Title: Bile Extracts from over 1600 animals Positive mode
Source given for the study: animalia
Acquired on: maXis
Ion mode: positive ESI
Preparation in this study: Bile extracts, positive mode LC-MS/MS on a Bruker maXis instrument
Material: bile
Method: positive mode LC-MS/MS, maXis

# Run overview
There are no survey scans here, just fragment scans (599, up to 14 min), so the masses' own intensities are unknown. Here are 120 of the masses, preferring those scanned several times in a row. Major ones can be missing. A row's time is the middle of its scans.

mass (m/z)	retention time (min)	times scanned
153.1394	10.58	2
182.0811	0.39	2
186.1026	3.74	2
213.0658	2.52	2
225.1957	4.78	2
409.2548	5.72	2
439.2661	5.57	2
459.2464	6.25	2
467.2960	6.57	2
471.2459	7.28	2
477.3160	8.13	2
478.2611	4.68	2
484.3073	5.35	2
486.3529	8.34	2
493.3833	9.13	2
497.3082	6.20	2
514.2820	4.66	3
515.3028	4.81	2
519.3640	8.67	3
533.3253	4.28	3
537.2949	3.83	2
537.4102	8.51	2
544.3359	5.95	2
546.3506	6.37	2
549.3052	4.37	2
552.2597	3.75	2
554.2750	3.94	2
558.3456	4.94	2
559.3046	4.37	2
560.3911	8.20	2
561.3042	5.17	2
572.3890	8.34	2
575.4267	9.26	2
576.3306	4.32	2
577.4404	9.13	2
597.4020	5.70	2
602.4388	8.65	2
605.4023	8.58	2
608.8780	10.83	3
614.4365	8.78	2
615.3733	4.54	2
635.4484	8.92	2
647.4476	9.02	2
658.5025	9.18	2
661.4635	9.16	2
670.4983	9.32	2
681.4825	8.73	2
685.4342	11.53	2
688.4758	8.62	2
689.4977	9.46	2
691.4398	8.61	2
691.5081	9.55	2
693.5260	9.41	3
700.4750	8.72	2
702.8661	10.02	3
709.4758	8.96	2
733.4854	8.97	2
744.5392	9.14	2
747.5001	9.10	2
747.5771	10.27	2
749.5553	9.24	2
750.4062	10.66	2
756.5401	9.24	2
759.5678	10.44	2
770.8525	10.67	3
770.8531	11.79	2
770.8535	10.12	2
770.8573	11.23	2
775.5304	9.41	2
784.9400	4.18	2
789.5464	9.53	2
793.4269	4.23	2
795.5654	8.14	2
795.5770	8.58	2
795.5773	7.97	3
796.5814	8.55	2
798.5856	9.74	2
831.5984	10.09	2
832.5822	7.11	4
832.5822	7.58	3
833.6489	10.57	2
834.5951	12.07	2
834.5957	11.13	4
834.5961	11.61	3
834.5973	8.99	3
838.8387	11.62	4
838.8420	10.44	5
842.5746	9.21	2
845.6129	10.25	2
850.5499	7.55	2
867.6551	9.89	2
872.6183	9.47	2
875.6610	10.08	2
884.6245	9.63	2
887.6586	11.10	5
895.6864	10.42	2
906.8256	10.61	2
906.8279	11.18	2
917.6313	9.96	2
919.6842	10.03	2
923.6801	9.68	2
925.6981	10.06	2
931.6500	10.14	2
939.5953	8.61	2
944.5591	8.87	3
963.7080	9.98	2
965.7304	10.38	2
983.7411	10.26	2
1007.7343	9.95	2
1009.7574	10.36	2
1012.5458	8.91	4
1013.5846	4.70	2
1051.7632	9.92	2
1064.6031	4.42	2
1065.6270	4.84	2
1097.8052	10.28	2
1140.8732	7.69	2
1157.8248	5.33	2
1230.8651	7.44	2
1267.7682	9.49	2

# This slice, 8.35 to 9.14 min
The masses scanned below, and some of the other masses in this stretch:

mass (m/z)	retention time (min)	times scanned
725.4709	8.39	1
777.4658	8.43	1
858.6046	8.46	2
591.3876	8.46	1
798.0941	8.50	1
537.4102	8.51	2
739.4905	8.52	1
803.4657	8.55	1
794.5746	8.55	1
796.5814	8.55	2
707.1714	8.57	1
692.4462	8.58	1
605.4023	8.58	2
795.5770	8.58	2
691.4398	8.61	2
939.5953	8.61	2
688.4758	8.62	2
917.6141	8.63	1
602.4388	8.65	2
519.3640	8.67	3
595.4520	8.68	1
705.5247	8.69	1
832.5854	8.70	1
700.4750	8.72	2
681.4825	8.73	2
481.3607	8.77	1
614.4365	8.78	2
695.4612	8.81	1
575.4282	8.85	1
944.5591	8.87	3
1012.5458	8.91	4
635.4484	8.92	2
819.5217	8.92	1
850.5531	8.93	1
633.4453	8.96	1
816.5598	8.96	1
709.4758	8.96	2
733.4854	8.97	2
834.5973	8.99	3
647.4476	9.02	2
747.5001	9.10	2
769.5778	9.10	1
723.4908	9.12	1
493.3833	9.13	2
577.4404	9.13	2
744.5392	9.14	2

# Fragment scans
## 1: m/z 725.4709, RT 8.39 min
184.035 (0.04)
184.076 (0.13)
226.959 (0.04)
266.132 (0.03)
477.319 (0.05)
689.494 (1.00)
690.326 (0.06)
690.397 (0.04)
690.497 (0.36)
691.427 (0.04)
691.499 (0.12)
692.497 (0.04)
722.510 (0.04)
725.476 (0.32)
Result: Ion formula probably C42H70KO7+. This ion alone may not settle the call. Some main peaks are unassigned, so the spectrum may be mixed.

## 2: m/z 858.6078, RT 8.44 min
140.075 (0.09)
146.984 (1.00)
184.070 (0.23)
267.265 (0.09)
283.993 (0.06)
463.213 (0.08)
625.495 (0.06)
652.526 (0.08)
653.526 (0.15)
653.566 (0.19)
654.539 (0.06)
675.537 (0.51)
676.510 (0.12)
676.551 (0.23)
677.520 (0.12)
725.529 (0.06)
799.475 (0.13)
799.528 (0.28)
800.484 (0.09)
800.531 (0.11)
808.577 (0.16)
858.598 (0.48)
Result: Ion formula probably C47H91KNNaO6P+. This ion alone may not settle the call. Confidence 0.73.

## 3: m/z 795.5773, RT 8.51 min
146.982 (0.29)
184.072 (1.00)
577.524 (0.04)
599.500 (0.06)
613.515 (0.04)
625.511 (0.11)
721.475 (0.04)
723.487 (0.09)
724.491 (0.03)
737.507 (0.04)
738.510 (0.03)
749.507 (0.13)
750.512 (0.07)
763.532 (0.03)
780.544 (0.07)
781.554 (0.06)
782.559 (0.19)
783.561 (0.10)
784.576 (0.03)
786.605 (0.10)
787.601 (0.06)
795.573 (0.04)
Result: Ion formula probably C45H81NO8P+.

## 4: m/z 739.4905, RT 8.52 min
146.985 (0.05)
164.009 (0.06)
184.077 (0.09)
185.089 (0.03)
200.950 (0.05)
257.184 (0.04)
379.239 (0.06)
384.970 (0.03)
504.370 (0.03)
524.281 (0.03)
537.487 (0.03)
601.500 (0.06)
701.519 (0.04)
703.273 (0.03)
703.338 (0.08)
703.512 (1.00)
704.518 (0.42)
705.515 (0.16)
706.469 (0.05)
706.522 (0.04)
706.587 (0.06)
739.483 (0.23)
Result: Ion formula probably C46H68NaO6+. This ion alone may not settle the call. Some main peaks are unassigned, so the spectrum may be mixed.

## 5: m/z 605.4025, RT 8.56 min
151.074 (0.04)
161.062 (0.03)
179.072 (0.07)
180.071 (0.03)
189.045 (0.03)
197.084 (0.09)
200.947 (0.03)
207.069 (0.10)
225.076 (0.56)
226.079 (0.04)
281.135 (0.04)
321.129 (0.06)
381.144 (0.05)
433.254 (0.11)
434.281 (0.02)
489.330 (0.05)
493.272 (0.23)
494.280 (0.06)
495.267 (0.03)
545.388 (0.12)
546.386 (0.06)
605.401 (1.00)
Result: Ion formula probably C33H58NaO8+. Confidence 0.67.

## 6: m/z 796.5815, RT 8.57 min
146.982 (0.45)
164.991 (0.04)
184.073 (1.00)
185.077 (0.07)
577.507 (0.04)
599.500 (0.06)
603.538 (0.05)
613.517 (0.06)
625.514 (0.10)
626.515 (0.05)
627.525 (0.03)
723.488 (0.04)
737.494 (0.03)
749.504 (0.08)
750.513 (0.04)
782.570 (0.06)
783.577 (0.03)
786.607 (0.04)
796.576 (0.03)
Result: Likely formula C45H82NO8P ([M+H]+, ion C45H83NO8P+). Confidence 0.84.

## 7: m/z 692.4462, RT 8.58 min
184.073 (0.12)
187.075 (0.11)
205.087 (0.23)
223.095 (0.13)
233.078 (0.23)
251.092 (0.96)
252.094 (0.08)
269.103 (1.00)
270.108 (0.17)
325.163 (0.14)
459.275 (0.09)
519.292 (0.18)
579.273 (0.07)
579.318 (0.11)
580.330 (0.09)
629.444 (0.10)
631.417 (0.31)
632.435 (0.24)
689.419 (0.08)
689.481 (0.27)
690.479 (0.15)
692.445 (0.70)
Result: Candidate ion formulas, none certain: C35H67NO10P+ 0.18. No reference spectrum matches.

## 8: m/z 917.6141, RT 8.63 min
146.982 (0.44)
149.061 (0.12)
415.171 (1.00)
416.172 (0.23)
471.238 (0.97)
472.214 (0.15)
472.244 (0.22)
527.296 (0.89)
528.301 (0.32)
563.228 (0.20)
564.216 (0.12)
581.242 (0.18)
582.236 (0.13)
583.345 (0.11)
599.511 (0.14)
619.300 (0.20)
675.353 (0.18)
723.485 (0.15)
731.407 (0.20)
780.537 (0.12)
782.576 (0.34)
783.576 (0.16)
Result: Tentatively CC(C)(C)c1cc(CCC(=O)OCC(CO)(COC(=O)CCc2cc(C(C)(C)C)c(O)c(C(C)(C)C)c2)COC(=O)CCc2cc(C(C)(C)C)c(O)c(C(C)(C)C)c2)cc(C(C)(C)C)c1O (C56H84O10, [M+H]+). A better scan would help confirm this. Confidence 0.68.
Possible structures for C56H84O10 [M+H]+ (probability):
- 68% CC(C)(C)c1cc(CCC(=O)OCC(CO)(COC(=O)CCc2cc(C(C)(C)C)c(O)c(C(C)(C)C)c2)COC(=O)CCc2cc(C(C)(C)C)c(O)c(C(C)(C)C)c2)cc(C(C)(C)C)c1O
- 32% none of these

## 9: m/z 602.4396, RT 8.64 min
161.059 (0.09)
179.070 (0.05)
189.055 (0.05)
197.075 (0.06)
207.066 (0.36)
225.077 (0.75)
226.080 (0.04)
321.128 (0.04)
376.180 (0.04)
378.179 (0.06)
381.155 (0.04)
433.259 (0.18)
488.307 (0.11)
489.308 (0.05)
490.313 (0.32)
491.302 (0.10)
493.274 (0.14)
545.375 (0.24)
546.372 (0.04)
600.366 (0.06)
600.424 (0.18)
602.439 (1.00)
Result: Candidate ion formulas, none certain: C36H60NO6+ 0.43. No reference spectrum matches.

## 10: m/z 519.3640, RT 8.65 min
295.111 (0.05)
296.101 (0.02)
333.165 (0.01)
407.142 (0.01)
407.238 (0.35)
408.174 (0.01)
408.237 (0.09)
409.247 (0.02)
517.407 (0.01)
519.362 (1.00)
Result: Likely formula C29H52O6 ([M+Na]+, ion C29H52NaO6+). Confidence 0.81.

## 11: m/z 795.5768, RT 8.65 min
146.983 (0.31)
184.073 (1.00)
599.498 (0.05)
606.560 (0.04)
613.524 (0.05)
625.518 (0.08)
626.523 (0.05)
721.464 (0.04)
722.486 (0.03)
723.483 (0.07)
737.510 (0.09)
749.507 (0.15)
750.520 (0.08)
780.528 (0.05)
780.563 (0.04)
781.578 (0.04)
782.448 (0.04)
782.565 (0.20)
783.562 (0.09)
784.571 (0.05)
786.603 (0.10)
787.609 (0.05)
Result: Ion formula probably C45H81NO8P+.

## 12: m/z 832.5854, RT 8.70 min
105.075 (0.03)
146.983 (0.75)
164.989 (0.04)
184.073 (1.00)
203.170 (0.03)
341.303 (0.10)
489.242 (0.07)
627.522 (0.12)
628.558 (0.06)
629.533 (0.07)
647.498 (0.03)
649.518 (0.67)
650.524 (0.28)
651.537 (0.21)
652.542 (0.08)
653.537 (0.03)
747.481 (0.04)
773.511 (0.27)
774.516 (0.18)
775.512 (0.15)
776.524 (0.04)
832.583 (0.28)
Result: Losses from the precursor: C3H9N to 773.511. Ion formula probably C46H84NNaO8P+. Confidence 0.61.

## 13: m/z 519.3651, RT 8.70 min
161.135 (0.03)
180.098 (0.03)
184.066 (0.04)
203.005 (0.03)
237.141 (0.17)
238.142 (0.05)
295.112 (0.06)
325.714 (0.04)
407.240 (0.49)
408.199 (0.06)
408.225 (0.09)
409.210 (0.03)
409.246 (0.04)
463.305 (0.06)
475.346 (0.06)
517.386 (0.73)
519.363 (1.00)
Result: Ion formula probably C29H52NaO6+. A better scan would help confirm this.

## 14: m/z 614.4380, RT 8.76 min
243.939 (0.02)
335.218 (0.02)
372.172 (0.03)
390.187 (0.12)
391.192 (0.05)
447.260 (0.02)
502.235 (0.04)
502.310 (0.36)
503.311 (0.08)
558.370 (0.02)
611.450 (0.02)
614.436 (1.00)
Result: Ion formula probably C35H61NNaO6+. This ion alone may not settle the call. Confidence 0.67.

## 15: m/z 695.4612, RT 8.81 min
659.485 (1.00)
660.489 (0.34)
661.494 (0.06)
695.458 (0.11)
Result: Ion formula probably C39H69KNaO6+. This ion alone may not settle the call. Some main peaks are unassigned, so the spectrum may be mixed.

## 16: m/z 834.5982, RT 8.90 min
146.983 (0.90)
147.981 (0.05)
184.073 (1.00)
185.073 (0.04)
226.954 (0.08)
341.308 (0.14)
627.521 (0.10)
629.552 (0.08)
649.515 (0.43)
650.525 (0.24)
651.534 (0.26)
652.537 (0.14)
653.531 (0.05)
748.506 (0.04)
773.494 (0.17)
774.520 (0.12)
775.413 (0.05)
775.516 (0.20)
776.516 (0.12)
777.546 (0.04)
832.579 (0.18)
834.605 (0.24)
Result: Probably PC 40:6, C48H84NO8P, as [M+H]+. Confidence 0.76.

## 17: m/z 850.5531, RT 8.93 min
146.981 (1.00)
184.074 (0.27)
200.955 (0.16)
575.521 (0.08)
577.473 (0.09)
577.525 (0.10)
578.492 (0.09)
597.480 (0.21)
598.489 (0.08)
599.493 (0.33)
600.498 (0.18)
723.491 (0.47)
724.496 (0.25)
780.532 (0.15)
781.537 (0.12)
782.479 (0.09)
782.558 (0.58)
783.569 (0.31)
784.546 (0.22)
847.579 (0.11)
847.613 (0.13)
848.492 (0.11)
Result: Ion formula probably C45H82NNaO10P+. This ion alone may not settle the call. Confidence 0.71.

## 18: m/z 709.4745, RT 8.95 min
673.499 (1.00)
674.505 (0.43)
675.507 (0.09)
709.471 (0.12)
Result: Ion formula probably C42H70KO6+. This ion alone may not settle the call. Some main peaks are unassigned, so the spectrum may be mixed.

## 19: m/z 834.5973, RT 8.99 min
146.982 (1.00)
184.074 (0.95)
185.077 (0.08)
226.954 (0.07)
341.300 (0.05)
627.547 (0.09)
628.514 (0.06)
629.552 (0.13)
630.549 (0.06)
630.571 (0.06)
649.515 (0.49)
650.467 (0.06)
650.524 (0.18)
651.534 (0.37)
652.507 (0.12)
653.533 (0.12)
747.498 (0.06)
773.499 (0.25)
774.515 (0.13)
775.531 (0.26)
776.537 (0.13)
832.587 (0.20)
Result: Ion formula probably C48H85NO8P+. A better scan would help confirm this. Confidence 0.75.

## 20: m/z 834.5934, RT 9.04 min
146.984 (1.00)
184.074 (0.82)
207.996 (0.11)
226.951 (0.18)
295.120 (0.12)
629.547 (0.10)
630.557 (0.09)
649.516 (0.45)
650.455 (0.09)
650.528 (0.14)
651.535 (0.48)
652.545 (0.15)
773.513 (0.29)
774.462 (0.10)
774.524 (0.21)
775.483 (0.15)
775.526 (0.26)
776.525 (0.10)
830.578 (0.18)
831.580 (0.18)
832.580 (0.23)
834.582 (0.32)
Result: Losses from the precursor: C3H9N to 775.526. Probably PC 40:6, C48H84NO8P, as [M+H]+. A better scan would help confirm this. Confidence 0.71.

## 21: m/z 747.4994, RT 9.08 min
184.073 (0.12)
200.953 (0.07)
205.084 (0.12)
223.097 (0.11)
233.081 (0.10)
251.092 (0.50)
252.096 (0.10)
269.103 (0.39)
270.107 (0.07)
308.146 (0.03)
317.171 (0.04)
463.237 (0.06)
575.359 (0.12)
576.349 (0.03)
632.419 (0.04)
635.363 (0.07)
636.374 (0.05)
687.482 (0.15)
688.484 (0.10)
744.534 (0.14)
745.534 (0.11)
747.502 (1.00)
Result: Losses from the precursor: C2H4O2 to 687.482. Ion formula probably C43H71O10+. A better scan would help confirm this. Confidence 0.82.

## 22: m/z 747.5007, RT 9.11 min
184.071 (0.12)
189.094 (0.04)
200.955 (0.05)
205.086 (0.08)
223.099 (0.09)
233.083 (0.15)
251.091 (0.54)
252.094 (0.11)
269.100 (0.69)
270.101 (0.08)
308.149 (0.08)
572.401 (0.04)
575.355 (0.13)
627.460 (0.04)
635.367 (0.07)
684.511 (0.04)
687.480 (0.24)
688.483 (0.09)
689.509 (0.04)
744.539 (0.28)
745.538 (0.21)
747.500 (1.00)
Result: Losses from the precursor: C2H4O2 to 687.480. Ion formula probably C43H71O10+. A better scan would help confirm this. Confidence 0.85.

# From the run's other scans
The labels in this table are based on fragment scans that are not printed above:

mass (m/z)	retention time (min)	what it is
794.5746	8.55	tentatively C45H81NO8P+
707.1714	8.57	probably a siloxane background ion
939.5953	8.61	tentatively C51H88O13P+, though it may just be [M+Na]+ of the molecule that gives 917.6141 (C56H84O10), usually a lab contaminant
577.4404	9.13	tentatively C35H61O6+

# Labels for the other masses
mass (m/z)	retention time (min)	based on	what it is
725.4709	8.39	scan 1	tentatively C42H70KO7+ (the spectrum may be mixed)
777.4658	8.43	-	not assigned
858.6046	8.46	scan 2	tentatively C47H91KNNaO6P+
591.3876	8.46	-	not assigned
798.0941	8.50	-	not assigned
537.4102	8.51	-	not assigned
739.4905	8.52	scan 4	tentatively C46H68NaO6+ (the spectrum may be mixed)
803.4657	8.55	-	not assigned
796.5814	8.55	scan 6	probably C45H82NO8P [M+H]+
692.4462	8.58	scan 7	not assigned
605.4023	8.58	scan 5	tentatively C33H58NaO8+
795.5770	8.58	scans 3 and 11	perhaps an isotope peak of C45H81NO8P+
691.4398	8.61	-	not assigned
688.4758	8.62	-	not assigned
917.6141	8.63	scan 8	tentatively CC(C)(C)c1cc(CCC(=O)OCC(CO)(COC(=O)CCc2cc(C(C)(C)C)c(O)c(C(C)(C)C)c2)COC(=O)CCc2cc(C(C)(C)C)c(O)c(C(C)(C)C)c2)cc(C(C)(C)C)c1O, C56H84O10 [M+H]+, usually a lab contaminant
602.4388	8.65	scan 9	not assigned
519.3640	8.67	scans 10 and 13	probably C29H52O6 [M+Na]+
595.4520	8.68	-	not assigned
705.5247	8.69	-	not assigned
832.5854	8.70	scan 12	tentatively C46H84NNaO8P+
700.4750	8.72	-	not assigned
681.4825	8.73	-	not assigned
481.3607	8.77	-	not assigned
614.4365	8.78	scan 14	tentatively C35H61NNaO6+
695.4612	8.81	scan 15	tentatively C39H69KNaO6+ (the spectrum may be mixed)
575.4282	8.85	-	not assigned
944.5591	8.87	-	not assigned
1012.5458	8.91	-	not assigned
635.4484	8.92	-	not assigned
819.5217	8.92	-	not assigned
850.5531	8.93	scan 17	tentatively C45H82NNaO10P+
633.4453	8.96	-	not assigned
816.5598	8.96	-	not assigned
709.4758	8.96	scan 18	tentatively C42H70KO6+ (the spectrum may be mixed)
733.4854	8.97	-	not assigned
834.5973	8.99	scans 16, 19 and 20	likely PC 40:6, C48H84NO8P [M+H]+
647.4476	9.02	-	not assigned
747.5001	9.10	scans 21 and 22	tentatively C43H71O10+
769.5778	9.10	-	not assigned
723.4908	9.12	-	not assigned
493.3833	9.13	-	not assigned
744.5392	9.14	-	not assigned